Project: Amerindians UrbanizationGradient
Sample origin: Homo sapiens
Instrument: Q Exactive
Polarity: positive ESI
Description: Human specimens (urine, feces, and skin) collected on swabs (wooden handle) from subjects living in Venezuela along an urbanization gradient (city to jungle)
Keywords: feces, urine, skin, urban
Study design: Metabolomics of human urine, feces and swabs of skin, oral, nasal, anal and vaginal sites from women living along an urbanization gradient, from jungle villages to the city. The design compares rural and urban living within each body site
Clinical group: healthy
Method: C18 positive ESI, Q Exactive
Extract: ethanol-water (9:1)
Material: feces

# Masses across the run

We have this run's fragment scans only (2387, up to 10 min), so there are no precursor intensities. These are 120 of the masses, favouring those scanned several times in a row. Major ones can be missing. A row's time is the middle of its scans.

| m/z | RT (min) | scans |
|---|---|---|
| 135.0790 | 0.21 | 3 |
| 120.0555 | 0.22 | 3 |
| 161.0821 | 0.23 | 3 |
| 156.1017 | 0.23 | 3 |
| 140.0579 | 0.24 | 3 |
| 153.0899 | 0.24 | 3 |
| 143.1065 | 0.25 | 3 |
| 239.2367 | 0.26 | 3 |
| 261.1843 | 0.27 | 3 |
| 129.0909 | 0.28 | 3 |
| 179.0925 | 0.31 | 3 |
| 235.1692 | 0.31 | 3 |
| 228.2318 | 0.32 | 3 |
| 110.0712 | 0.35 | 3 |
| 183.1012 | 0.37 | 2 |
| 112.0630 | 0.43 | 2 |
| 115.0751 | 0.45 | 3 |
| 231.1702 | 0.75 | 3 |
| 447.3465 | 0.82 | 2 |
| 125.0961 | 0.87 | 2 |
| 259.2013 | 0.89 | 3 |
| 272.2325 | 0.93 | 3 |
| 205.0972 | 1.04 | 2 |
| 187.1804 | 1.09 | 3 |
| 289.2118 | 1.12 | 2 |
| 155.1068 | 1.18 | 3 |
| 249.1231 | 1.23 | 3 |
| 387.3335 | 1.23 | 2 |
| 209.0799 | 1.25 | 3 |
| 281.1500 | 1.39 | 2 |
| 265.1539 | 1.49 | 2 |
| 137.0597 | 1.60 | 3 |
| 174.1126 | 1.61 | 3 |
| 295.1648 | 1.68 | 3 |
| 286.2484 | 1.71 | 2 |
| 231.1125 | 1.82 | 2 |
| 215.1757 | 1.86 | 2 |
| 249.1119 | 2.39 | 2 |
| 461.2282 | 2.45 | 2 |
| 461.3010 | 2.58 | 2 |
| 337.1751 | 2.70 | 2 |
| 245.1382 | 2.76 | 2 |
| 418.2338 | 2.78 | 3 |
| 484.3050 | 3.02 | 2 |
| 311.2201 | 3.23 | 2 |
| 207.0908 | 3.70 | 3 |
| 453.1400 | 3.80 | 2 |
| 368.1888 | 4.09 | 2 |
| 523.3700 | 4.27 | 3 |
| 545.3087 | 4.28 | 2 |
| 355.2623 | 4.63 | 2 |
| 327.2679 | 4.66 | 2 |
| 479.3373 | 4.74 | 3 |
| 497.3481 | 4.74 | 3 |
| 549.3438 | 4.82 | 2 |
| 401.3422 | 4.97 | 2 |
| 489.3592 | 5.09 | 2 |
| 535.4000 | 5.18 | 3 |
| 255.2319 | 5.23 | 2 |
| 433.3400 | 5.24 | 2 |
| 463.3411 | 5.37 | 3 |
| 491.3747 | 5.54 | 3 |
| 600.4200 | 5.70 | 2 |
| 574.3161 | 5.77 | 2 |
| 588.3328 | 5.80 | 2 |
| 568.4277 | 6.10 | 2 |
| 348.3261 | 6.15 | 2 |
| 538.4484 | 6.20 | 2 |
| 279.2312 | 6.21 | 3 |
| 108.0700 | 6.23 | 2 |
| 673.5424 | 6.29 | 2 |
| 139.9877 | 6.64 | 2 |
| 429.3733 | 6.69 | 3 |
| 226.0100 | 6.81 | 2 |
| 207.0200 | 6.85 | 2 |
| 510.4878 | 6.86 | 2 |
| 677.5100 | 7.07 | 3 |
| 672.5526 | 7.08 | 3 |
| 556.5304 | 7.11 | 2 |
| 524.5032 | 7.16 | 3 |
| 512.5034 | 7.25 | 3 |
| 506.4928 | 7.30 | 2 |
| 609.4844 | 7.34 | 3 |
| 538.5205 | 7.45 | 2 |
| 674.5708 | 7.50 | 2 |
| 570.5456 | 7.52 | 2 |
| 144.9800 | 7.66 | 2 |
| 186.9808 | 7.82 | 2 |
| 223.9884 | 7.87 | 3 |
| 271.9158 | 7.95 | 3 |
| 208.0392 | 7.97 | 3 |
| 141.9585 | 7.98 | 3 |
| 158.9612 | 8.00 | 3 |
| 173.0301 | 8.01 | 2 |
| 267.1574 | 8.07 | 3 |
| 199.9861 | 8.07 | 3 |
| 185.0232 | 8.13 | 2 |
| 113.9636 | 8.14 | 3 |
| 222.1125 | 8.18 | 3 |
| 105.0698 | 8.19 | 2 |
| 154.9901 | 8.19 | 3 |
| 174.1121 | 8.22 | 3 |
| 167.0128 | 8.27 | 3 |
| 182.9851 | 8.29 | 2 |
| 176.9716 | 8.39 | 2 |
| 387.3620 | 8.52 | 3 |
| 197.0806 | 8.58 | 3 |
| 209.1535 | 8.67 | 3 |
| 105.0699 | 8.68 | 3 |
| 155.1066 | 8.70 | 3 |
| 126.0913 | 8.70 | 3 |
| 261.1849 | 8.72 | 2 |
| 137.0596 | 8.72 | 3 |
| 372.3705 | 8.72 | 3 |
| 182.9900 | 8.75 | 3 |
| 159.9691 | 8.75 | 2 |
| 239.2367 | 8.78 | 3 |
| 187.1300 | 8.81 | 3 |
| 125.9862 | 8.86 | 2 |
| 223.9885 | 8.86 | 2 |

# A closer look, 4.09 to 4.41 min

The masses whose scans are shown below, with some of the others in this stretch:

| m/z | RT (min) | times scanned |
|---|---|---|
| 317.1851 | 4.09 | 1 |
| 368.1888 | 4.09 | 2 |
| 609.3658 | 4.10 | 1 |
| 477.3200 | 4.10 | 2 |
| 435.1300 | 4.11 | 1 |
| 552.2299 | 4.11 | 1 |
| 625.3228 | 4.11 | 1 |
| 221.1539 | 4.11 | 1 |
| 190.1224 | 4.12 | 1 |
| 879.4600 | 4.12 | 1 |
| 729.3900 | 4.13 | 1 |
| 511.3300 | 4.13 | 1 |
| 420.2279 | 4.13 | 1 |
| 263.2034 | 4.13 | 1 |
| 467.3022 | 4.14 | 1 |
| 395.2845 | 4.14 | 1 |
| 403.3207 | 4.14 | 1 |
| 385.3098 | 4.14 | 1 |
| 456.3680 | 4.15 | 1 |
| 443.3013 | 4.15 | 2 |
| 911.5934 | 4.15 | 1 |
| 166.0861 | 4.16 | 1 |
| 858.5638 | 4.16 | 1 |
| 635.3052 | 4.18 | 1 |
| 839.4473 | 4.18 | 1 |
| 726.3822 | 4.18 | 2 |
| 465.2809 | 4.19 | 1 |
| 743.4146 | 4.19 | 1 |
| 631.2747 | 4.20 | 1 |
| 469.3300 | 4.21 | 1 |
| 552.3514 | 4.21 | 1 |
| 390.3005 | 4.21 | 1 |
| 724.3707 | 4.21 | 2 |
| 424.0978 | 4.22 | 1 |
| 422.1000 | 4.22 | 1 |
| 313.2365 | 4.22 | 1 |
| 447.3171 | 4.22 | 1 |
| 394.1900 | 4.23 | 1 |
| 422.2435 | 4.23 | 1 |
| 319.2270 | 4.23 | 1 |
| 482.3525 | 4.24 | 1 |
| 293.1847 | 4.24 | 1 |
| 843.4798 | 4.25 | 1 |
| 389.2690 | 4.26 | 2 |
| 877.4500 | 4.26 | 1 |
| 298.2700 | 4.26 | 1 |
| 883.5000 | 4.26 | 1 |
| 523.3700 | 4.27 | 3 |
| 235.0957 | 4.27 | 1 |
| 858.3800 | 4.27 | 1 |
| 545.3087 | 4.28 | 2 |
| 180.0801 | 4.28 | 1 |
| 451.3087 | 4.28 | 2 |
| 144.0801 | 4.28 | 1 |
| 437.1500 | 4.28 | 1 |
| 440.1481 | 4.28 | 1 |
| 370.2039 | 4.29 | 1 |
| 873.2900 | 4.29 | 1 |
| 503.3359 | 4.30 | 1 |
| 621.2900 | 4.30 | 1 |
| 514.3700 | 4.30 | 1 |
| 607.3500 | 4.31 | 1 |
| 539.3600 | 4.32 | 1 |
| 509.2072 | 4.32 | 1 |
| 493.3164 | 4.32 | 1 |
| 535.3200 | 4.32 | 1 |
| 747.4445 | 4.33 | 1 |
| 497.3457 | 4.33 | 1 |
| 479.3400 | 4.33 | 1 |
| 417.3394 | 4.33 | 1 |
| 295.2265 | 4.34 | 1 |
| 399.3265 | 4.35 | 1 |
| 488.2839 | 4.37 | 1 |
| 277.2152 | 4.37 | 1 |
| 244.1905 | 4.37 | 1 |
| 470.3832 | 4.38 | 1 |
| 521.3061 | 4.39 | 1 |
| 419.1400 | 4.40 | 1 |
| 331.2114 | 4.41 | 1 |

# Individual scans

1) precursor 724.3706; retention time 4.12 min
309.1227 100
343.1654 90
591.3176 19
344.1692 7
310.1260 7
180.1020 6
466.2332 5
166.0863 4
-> Ion formula probably C41H50N5O7+. This scan alone may not settle the call. Confidence 0.74.
Peak assignments:
  166.0863 = C9H12NO2+
  180.1020 = C10H14NO2+
  309.1227 = C18H17N2O3+
  343.1654 = C19H23N2O4+
  466.2332 = C26H32N3O5+
  591.3176 = C33H43N4O6+

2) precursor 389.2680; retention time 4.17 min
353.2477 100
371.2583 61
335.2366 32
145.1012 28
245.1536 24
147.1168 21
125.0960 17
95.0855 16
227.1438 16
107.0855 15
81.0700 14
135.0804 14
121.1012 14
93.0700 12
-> Composition C24H37O4+; not identified further. Confidence 1.00. Likely class: Steroids and steroid derivatives.
Peak assignments:
  81.0700 = C6H9+
  93.0700 = C7H9+
  95.0855 = C7H11+
  107.0855 = C8H11+
  125.0960 = C8H13O+
  135.0804 = C9H11O+
  145.1012 = C11H13+
  147.1168 = C11H15+
  227.1438 = C16H19O+
  245.1536 = C16H21O2+
  335.2366 = C24H31O+
  353.2477 = C24H33O2+
  371.2583 = C24H35O3+

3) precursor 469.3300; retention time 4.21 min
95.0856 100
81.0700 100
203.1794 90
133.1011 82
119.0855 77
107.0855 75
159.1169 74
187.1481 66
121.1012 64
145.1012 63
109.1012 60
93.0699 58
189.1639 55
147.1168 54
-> Composition C30H45O4+; not identified further. Confidence 1.00.
Peak assignments:
  81.0700 = C6H9+
  93.0699 = C7H9+
  95.0856 = C7H11+
  107.0855 = C8H11+
  109.1012 = C8H13+
  119.0855 = C9H11+
  133.1011 = C10H13+
  145.1012 = C11H13+
  147.1168 = C11H15+
  159.1169 = C12H15+
  187.1481 = C14H19+
  189.1639 = C14H21+
  203.1794 = C15H23+

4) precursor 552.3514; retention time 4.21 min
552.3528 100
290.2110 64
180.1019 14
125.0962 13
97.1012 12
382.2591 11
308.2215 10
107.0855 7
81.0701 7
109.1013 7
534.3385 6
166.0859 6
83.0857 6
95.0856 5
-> Ion formula probably C30H50NO8+. This scan alone may not settle the call. Confidence 0.67.
Peak assignments:
  81.0701 = C6H9+
  83.0857 = C6H11+
  95.0856 = C7H11+
  97.1012 = C7H13+
  107.0855 = C8H11+
  109.1013 = C8H13+
  125.0962 = C8H13O+
  166.0859 = C9H12NO2+
  180.1019 = C10H14NO2+
  290.2110 = C18H28NO2+
  308.2215 = C18H30NO3+
  382.2591 = C21H36NO5+
  552.3528 = precursor

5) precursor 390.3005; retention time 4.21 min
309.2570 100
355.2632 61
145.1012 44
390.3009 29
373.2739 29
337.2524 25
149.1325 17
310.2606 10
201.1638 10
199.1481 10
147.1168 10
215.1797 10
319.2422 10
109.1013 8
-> Composition C24H40NO3+; not identified further. Confidence 0.98. Likely class: Steroids and steroid derivatives.
Peak assignments:
  109.1013 = C8H13+
  145.1012 = C11H13+
  147.1168 = C11H15+
  149.1325 = C11H17+
  199.1481 = C15H19+
  201.1638 = C15H21+
  215.1797 = C16H23+
  309.2570 = C23H33+
  319.2422 = C24H31+
  337.2524 = C24H33O+
  355.2632 = C24H35O2+
  373.2739 = C24H37O3+
  390.3009 = precursor

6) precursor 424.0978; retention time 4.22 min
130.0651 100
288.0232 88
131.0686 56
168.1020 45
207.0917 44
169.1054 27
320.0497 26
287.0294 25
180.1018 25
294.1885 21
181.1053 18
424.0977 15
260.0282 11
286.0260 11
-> Low-mass fragments fit 130.0651 C9H8N+.

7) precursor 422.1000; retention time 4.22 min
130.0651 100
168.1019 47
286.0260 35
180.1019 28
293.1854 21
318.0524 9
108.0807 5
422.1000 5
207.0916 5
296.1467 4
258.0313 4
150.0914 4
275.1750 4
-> [M+H]+ of C20H20ClNO7, probably O-Des[2-aminoethyl]-O-carboxymethyl dehydroamlodipine, CCOC(=O)c1c(COCC(=O)O)nc(C)c(C(=O)OC)c1-c1ccccc1Cl. Confidence 0.85. Likely class: Benzene and substituted derivatives.
Candidates for C20H20ClNO7 [M+H]+, with the chance of each:
  O-Des[2-aminoethyl]-O-carboxymethyl dehydroamlodipine, CCOC(=O)c1c(COCC(=O)O)nc(C)c(C(=O)OC)c1-c1ccccc1Cl: 0.85
  other: 0.15
Peak assignments:
  108.0807 = C7H10N+
  130.0651 = C9H8N+
  150.0914 = C9H12NO+
  168.1019 = C9H14NO2+
  180.1019 = C10H14NO2+
  258.0313 = C14H9ClNO2+
  286.0260 = C15H9ClNO3+
  318.0524 = C16H13ClNO4+
  422.1000 = precursor

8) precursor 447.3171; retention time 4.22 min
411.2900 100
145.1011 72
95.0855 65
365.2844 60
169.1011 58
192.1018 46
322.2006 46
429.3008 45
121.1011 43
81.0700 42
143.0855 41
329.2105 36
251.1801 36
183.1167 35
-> Low-mass fragments fit 169.1011 C13H13+, 145.1011 C11H13+, 143.0855 C11H11+, 95.0855 C7H11+, 81.0700 C6H9+.

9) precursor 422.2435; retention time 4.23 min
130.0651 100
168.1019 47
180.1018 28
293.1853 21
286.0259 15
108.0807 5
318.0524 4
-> Ion C25H32N3O3+, likely [M+H]+ of C25H31N3O3; structure open. Confidence 0.90.
Peak assignments:
  108.0807 = C7H10N+
  130.0651 = C9H8N+
  168.1019 = C9H14NO2+
  180.1018 = C10H14NO2+
  293.1853 = C16H25N2O3+

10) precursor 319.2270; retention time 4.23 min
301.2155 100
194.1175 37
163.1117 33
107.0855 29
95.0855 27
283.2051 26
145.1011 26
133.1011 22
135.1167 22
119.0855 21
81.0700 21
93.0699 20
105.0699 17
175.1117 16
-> Composition C20H31O3+; not identified further. Confidence 1.00.
Peak assignments:
  81.0700 = C6H9+
  93.0699 = C7H9+
  95.0855 = C7H11+
  105.0699 = C8H9+
  107.0855 = C8H11+
  119.0855 = C9H11+
  133.1011 = C10H13+
  135.1167 = C10H15+
  145.1011 = C11H13+
  163.1117 = C11H15O+
  175.1117 = C12H15O+
  283.2051 = C20H27O+
  301.2155 = C20H29O2+

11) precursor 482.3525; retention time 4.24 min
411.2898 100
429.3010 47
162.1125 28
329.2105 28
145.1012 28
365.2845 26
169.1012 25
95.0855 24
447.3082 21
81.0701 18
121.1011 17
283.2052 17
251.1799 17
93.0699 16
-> Low-mass fragments fit 169.1012 C13H13+, 145.1012 C11H13+, 95.0855 C7H11+, 93.0699 C7H9+, 81.0701 C6H9+.

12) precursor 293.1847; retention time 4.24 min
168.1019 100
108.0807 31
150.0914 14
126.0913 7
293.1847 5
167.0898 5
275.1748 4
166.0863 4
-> Composition C16H25N2O3+; not identified further. Confidence 0.98.
Peak assignments:
  108.0807 = C7H10N+
  126.0913 = C7H12NO+
  150.0914 = C9H12NO+
  166.0863 = C9H12NO2+
  168.1019 = C9H14NO2+
  275.1748 = C16H23N2O2+
  293.1847 = precursor

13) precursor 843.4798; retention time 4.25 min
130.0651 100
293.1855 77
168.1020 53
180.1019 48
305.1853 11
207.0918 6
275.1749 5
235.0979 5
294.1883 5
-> Comes out with scan 9, and the two masses fit one molecule, C25H31N3O3, as [M+H]+ there and [2M+H]+ here. The ion is then C50H63N6O6+.
Peak assignments:
  130.0651 = C9H8N+
  168.1020 = C9H14NO2+
  180.1019 = C10H14NO2+
  207.0918 = C14H11N2+
  275.1749 = C16H23N2O2+
  293.1855 = C16H25N2O3+
  305.1853 = C17H25N2O3+

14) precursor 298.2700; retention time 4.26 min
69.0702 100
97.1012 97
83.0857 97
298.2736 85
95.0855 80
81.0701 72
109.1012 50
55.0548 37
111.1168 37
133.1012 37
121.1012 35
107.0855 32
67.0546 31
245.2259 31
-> Low-mass fragments fit 97.1012 C7H13+, 95.0855 C7H11+, 83.0857 C6H11+, 81.0701 C6H9+, 69.0702 C5H9+, 67.0546 C5H7+, 55.0548 C4H7+.

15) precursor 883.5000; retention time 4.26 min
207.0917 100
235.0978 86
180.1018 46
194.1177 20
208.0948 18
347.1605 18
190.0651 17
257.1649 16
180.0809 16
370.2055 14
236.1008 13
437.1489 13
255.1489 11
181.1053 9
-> Ion formula probably C44H76NaO16+. Another ion of the same compound would help confirm this. Much of the strong signal is not assigned to this ion.

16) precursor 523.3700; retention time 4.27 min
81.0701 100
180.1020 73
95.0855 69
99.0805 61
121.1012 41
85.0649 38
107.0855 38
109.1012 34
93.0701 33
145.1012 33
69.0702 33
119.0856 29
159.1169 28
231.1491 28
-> Low-mass fragments fit 159.1169 C12H15+, 145.1012 C11H13+, 119.0856 C9H11+, 109.1012 C8H13+, 107.0855 C8H11+, 95.0855 C7H11+, 93.0701 C7H9+, 81.0701 C6H9+, 69.0702 C5H9+.

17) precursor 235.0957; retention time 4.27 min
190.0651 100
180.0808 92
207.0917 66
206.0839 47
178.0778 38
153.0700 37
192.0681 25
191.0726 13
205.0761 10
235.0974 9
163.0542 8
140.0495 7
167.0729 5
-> Ion C14H11N4+, likely [M+H]+ of C14H10N4; structure open.

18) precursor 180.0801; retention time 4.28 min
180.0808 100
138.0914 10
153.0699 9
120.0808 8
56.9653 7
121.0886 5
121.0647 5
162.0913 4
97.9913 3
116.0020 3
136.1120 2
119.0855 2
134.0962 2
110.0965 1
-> Composition C13H10N+; not identified further. Possibly formed in the source.

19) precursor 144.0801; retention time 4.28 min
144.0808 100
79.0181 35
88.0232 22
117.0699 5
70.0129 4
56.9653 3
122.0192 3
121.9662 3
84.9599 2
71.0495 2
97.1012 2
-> Losses from the precursor: HCN to 117.0699. Low-mass fragments fit 117.0699 C9H9+, 71.0495 C4H7O+.

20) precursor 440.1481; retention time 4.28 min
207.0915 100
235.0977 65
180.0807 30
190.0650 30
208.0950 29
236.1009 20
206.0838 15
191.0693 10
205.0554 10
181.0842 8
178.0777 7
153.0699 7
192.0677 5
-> Ranked ion formulas (unconfirmed): C19H26N3O7S+, score 0.21.

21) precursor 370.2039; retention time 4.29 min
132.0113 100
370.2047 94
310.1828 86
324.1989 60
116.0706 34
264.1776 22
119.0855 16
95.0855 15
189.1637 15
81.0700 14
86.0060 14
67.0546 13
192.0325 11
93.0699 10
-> Ion C19H32NO4S+, likely [M+H]+ of C19H31NO4S; structure open. Confidence 0.88. Likely class: Carboxylic acids and derivatives.
Peak assignments:
  67.0546 = C5H7+
  81.0700 = C6H9+
  86.0060 = C3H4NS+
  93.0699 = C7H9+
  95.0855 = C7H11+
  116.0706 = C5H10NO2+
  119.0855 = C9H11+
  132.0113 = C4H6NO2S+
  189.1637 = C14H21+
  192.0325 = C6H10NO4S+
  264.1776 = C16H26NS+
  310.1828 = C17H28NO2S+
  324.1989 = C18H30NO2S+
  370.2047 = precursor

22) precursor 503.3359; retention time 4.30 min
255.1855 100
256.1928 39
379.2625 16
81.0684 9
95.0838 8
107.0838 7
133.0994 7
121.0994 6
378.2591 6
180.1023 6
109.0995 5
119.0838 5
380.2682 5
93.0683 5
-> Composition C30H47O6+; not identified further. This scan alone may not settle the call. Much of the strong signal is not assigned to this ion.

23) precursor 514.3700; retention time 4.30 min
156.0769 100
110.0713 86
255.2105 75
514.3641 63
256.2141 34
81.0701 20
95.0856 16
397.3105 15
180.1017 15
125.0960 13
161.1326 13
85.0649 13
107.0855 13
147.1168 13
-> Low-mass fragments fit 161.1326 C12H17+, 147.1168 C11H15+, 107.0855 C8H11+, 95.0856 C7H11+, 81.0701 C6H9+.

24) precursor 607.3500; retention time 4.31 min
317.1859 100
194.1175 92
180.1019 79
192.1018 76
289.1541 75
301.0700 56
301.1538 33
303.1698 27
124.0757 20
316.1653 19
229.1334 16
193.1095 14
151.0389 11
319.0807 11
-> Ion formula probably C34H47N4O6+. Confidence 0.58. Likely class: Tetrapyrroles and derivatives.
Peak assignments:
  124.0757 = C7H10NO+
  151.0389 = C8H7O3+
  180.1019 = C10H14NO2+
  192.1018 = C11H14NO2+
  193.1095 = C9H13N4O+
  194.1175 = C11H16NO2+
  229.1334 = C14H17N2O+
  289.1541 = C16H21N2O3+
  301.0700 = C16H13O6+
  301.1538 = C17H21N2O3+
  303.1698 = C17H23N2O3+
  316.1653 = C17H22N3O3+
  317.1859 = C18H25N2O3+

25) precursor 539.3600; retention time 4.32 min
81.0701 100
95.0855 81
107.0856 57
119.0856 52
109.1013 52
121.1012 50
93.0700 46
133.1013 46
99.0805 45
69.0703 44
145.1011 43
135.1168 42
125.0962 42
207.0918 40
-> Ion formula probably C30H51O8+. This scan alone may not settle the call. Confidence 0.74.
Peak assignments:
  69.0703 = C5H9+
  81.0701 = C6H9+
  93.0700 = C7H9+
  95.0855 = C7H11+
  99.0805 = C6H11O+
  107.0856 = C8H11+
  109.1013 = C8H13+
  119.0856 = C9H11+
  125.0962 = C8H13O+
  133.1013 = C10H13+
  135.1168 = C10H15+
  145.1011 = C11H13+

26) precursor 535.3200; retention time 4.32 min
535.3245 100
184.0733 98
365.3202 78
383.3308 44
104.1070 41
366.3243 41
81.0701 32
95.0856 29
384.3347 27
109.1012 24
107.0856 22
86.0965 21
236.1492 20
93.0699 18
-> Ranked ion formulas (unconfirmed): C29H47N2O5S+, score 0.36. Low-mass fragments fit 109.1012 C8H13+, 107.0856 C8H11+, 104.1070 C5H14NO+, 95.0856 C7H11+, 93.0699 C7H9+, 86.0965 C5H12N+, 81.0701 C6H9+.

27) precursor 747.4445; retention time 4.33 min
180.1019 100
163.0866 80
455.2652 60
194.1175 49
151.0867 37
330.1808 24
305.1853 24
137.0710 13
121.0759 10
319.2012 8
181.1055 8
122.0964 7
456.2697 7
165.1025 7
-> Low-mass fragments fit 122.0964 C8H12N+, 121.0759 C7H9N2+.

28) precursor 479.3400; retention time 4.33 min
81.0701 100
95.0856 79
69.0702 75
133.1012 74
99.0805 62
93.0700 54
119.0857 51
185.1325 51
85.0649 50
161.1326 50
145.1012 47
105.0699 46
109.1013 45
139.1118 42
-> Composition C28H47O6+; not identified further. Confidence 1.00. Likely class: Prenol lipids.
Candidates for C28H46O6 [M+H]+, with the chance of each:
  CCC(O)C(C)C1OC1CC(C)(O)C=CC=C(C)C1OC(=O)CC(O)CCC(C)CC=CC1C: 0.05
  CCC(OC)C(C)C1OC1C(O)C(C)C=CC=C(C)C1OC(=O)CC(O)CCCCC=CC1C: 0.04
  C=CCOC(=O)CC1CCC(C)C(C(C)=CC=CC(C)CC2(C)OC2C(C)C(OC)C(C)O)O1: 0.03
  CCC(O)C(C)C1OC1CC(C)C=CC=C(C)C1OC(=O)CC(O)CCC(C)C(O)C=CC1C (in silico): 0.03
  other: 0.85
Peak assignments:
  69.0702 = C5H9+
  81.0701 = C6H9+
  85.0649 = C5H9O+
  93.0700 = C7H9+
  95.0856 = C7H11+
  99.0805 = C6H11O+
  105.0699 = C8H9+
  109.1013 = C8H13+
  119.0857 = C9H11+
  133.1012 = C10H13+
  139.1118 = C9H15O+
  145.1012 = C11H13+
  161.1326 = C12H17+
  185.1325 = C14H17+

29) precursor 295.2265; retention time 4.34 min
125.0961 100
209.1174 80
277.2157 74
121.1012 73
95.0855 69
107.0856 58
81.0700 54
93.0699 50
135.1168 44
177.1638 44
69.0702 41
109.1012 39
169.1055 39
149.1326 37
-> Ion C18H31O3+, likely [M+H]+ of C18H30O3; structure open. Confidence 0.87.
Peak assignments:
  69.0702 = C5H9+
  81.0700 = C6H9+
  93.0699 = C7H9+
  95.0855 = C7H11+
  107.0856 = C8H11+
  109.1012 = C8H13+
  125.0961 = C8H13O+
  135.1168 = C10H15+
  149.1326 = C11H17+
  177.1638 = C13H21+
  209.1174 = C12H17O3+
  277.2157 = C18H29O2+

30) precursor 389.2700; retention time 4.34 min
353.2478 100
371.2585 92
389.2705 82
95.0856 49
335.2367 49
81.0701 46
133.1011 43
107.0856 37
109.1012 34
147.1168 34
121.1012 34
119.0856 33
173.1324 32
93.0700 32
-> Composition C24H37O4+; not identified further. Confidence 1.00. Likely class: Steroids and steroid derivatives.
Peak assignments:
  81.0701 = C6H9+
  93.0700 = C7H9+
  95.0856 = C7H11+
  107.0856 = C8H11+
  109.1012 = C8H13+
  119.0856 = C9H11+
  133.1011 = C10H13+
  147.1168 = C11H15+
  173.1324 = C13H17+
  335.2367 = C24H31O+
  353.2478 = C24H33O2+
  371.2585 = C24H35O3+
  389.2705 = precursor

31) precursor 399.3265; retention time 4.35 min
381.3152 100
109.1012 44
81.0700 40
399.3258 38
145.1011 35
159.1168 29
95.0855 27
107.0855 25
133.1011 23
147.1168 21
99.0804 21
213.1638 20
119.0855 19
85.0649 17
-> Composition C27H43O2+; not identified further. Confidence 1.00. Likely class: Steroids and steroid derivatives.
Peak assignments:
  81.0700 = C6H9+
  85.0649 = C5H9O+
  95.0855 = C7H11+
  99.0804 = C6H11O+
  107.0855 = C8H11+
  109.1012 = C8H13+
  119.0855 = C9H11+
  133.1011 = C10H13+
  145.1011 = C11H13+
  147.1168 = C11H15+
  159.1168 = C12H15+
  213.1638 = C16H21+
  381.3152 = C27H41O+
  399.3258 = precursor

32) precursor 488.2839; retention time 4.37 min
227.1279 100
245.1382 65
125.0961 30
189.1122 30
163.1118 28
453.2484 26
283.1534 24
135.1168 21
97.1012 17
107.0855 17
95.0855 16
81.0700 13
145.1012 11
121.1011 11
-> Ion formula probably C24H42NO9+. Another ion of the same compound would help confirm this. Confidence 0.74.
Peak assignments:
  81.0700 = C6H9+
  95.0855 = C7H11+
  97.1012 = C7H13+
  107.0855 = C8H11+
  125.0961 = C8H13O+
  135.1168 = C10H15+
  145.1012 = C11H13+
  163.1118 = C11H15O+
  189.1122 = C9H17O4+
  227.1279 = C12H19O4+
  245.1382 = C12H21O5+
  283.1534 = C15H23O5+
  453.2484 = C24H37O8+

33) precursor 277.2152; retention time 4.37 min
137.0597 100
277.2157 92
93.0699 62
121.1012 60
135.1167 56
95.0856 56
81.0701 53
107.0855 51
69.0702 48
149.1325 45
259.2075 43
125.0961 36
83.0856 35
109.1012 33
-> Elutes with scan 29, and the two masses fit one molecule, C18H30O3, as [M+H]+ there and [M+H-H2O]+ here. So this ion is probably C18H29O2+.
Peak assignments:
  69.0702 = C5H9+
  81.0701 = C6H9+
  83.0856 = C6H11+
  93.0699 = C7H9+
  95.0856 = C7H11+
  107.0855 = C8H11+
  109.1012 = C8H13+
  125.0961 = C8H13O+
  135.1167 = C10H15+
  137.0597 = C8H9O2+
  149.1325 = C11H17+
  277.2157 = precursor

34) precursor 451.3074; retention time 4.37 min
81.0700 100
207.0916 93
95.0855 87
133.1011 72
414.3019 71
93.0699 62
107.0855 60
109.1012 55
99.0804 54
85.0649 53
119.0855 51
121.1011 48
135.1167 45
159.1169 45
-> Composition C26H43O6+; not identified further. Confidence 0.95.
Peak assignments:
  81.0700 = C6H9+
  85.0649 = C5H9O+
  93.0699 = C7H9+
  95.0855 = C7H11+
  99.0804 = C6H11O+
  107.0855 = C8H11+
  109.1012 = C8H13+
  119.0855 = C9H11+
  133.1011 = C10H13+
  135.1167 = C10H15+
  159.1169 = C12H15+

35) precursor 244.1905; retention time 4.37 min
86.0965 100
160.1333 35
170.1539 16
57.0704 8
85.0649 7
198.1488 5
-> Ion C13H26NO3+, likely [M+H]+ of C13H25NO3; structure open. Confidence 0.99. Likely class: Carboxylic acids and derivatives.
Peak assignments:
  57.0704 = C4H9+
  85.0649 = C5H9O+
  86.0965 = C5H12N+
  160.1333 = C8H18NO2+
  170.1539 = C10H20NO+
  198.1488 = C11H20NO2+

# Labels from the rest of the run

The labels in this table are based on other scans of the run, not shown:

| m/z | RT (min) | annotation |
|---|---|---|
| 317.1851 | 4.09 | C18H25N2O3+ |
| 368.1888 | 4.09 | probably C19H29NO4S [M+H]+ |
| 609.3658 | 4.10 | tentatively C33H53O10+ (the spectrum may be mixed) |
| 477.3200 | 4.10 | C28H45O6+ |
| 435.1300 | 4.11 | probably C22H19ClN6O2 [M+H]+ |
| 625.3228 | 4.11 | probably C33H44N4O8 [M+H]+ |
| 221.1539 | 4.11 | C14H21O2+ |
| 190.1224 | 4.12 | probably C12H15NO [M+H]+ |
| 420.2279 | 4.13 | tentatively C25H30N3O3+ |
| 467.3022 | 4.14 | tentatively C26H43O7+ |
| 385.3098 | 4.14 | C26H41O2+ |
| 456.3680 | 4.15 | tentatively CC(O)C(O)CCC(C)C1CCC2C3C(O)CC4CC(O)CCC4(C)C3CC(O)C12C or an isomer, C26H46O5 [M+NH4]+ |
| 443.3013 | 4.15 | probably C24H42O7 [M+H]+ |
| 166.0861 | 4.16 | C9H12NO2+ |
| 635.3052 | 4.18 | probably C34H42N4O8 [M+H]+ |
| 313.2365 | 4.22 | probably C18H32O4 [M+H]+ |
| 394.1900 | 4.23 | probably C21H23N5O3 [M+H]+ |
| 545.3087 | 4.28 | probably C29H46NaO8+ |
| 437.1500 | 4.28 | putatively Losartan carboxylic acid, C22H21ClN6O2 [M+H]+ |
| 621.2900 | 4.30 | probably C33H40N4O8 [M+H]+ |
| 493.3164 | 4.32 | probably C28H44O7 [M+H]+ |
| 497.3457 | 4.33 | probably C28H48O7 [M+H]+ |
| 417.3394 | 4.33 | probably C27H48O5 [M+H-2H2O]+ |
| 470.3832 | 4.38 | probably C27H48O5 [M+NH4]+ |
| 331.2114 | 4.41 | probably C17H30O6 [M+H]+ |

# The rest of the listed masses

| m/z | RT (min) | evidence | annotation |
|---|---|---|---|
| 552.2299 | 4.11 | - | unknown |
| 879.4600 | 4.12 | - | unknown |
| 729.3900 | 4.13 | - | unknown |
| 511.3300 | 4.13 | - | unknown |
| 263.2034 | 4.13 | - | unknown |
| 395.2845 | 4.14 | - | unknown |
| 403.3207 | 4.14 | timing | probably [M+H-2H2O]+ of the molecule that gives 456.3680 (C26H46O5) |
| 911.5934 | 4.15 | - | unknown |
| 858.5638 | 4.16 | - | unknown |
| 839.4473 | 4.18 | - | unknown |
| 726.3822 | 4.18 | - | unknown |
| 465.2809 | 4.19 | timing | probably [M+Na]+ of the molecule that gives 443.3013 (C24H42O7) |
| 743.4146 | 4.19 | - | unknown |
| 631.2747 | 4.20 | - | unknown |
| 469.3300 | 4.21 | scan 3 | C30H45O4+ |
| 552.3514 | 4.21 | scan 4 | tentatively C30H50NO8+ |
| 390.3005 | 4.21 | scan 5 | C24H40NO3+ |
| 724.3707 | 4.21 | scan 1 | tentatively C41H50N5O7+ |
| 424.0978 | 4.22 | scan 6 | unknown |
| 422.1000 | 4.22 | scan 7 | likely O-Des[2-aminoethyl]-O-carboxymethyl dehydroamlodipine, C20H20ClNO7 [M+H]+ |
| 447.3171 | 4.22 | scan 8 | unknown |
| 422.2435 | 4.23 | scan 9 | probably C25H31N3O3 [M+H]+ |
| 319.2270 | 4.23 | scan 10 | C20H31O3+ |
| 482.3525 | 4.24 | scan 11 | unknown |
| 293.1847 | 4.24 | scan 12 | C16H25N2O3+ |
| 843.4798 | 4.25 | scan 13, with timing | probably [2M+H]+ of the molecule that gives 422.2435 (C25H31N3O3) |
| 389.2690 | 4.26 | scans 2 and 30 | C24H37O4+ |
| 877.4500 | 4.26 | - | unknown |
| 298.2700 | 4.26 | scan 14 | unknown |
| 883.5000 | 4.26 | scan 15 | tentatively C44H76NaO16+ (the spectrum may be mixed) |
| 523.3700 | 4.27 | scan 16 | unknown |
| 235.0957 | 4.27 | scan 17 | probably C14H10N4 [M+H]+ |
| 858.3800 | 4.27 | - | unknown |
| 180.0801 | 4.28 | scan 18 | probably C13H10N+ |
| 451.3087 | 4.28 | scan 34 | C26H43O6+ |
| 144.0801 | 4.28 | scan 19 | unknown |
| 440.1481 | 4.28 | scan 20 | unknown |
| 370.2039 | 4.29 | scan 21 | probably C19H31NO4S [M+H]+ |
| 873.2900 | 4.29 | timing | probably [2M+H]+ of the molecule that gives 437.1500 (putatively Losartan carboxylic acid) |
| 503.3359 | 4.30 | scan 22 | probably C30H47O6+ (the spectrum may be mixed) |
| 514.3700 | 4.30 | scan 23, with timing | probably [M+NH4]+ of the molecule that gives 497.3457 (C28H48O7) |
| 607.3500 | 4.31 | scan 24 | tentatively C34H47N4O6+ |
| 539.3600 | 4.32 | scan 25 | tentatively C30H51O8+ |
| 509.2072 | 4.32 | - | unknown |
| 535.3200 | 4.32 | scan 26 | unknown |
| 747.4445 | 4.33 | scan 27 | unknown |
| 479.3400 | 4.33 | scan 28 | C28H47O6+ |
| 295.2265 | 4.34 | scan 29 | probably C18H30O3 [M+H]+ |
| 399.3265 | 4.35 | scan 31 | C27H43O2+ |
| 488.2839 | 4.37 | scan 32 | tentatively C24H42NO9+ |
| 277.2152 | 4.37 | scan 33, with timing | probably [M+H-H2O]+ of the molecule that gives 295.2265 (C18H30O3) |
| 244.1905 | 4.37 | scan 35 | probably C13H25NO3 [M+H]+ |
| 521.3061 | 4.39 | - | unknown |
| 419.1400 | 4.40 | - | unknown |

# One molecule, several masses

- At 4.15 min, 2 masses probably come from one molecule, tentatively CC(O)C(O)CCC(C)C1CCC2C3C(O)CC4CC(O)CCC4(C)C3CC(O)C12C or an isomer (C26H46O5): 456.3680 [M+NH4]+ and 403.3207 [M+H-2H2O]+.
- At 4.15 min, 2 masses probably come from one molecule, C24H42O7: 443.3013 [M+H]+ and 465.2809 [M+Na]+.
- At 4.23 min, 2 masses probably come from one molecule, C25H31N3O3: 422.2435 [M+H]+ and 843.4798 [2M+H]+.
- At 4.28 min, 2 masses probably come from one molecule, putatively Losartan carboxylic acid (C22H21ClN6O2): 437.1500 [M+H]+ and 873.2900 [2M+H]+.
- At 4.33 min, 2 masses probably come from one molecule, C28H48O7: 497.3457 [M+H]+ and 514.3700 [M+NH4]+.
- At 4.34 min, 2 masses probably come from one molecule, C18H30O3: 295.2265 [M+H]+ and 277.2152 [M+H-H2O]+.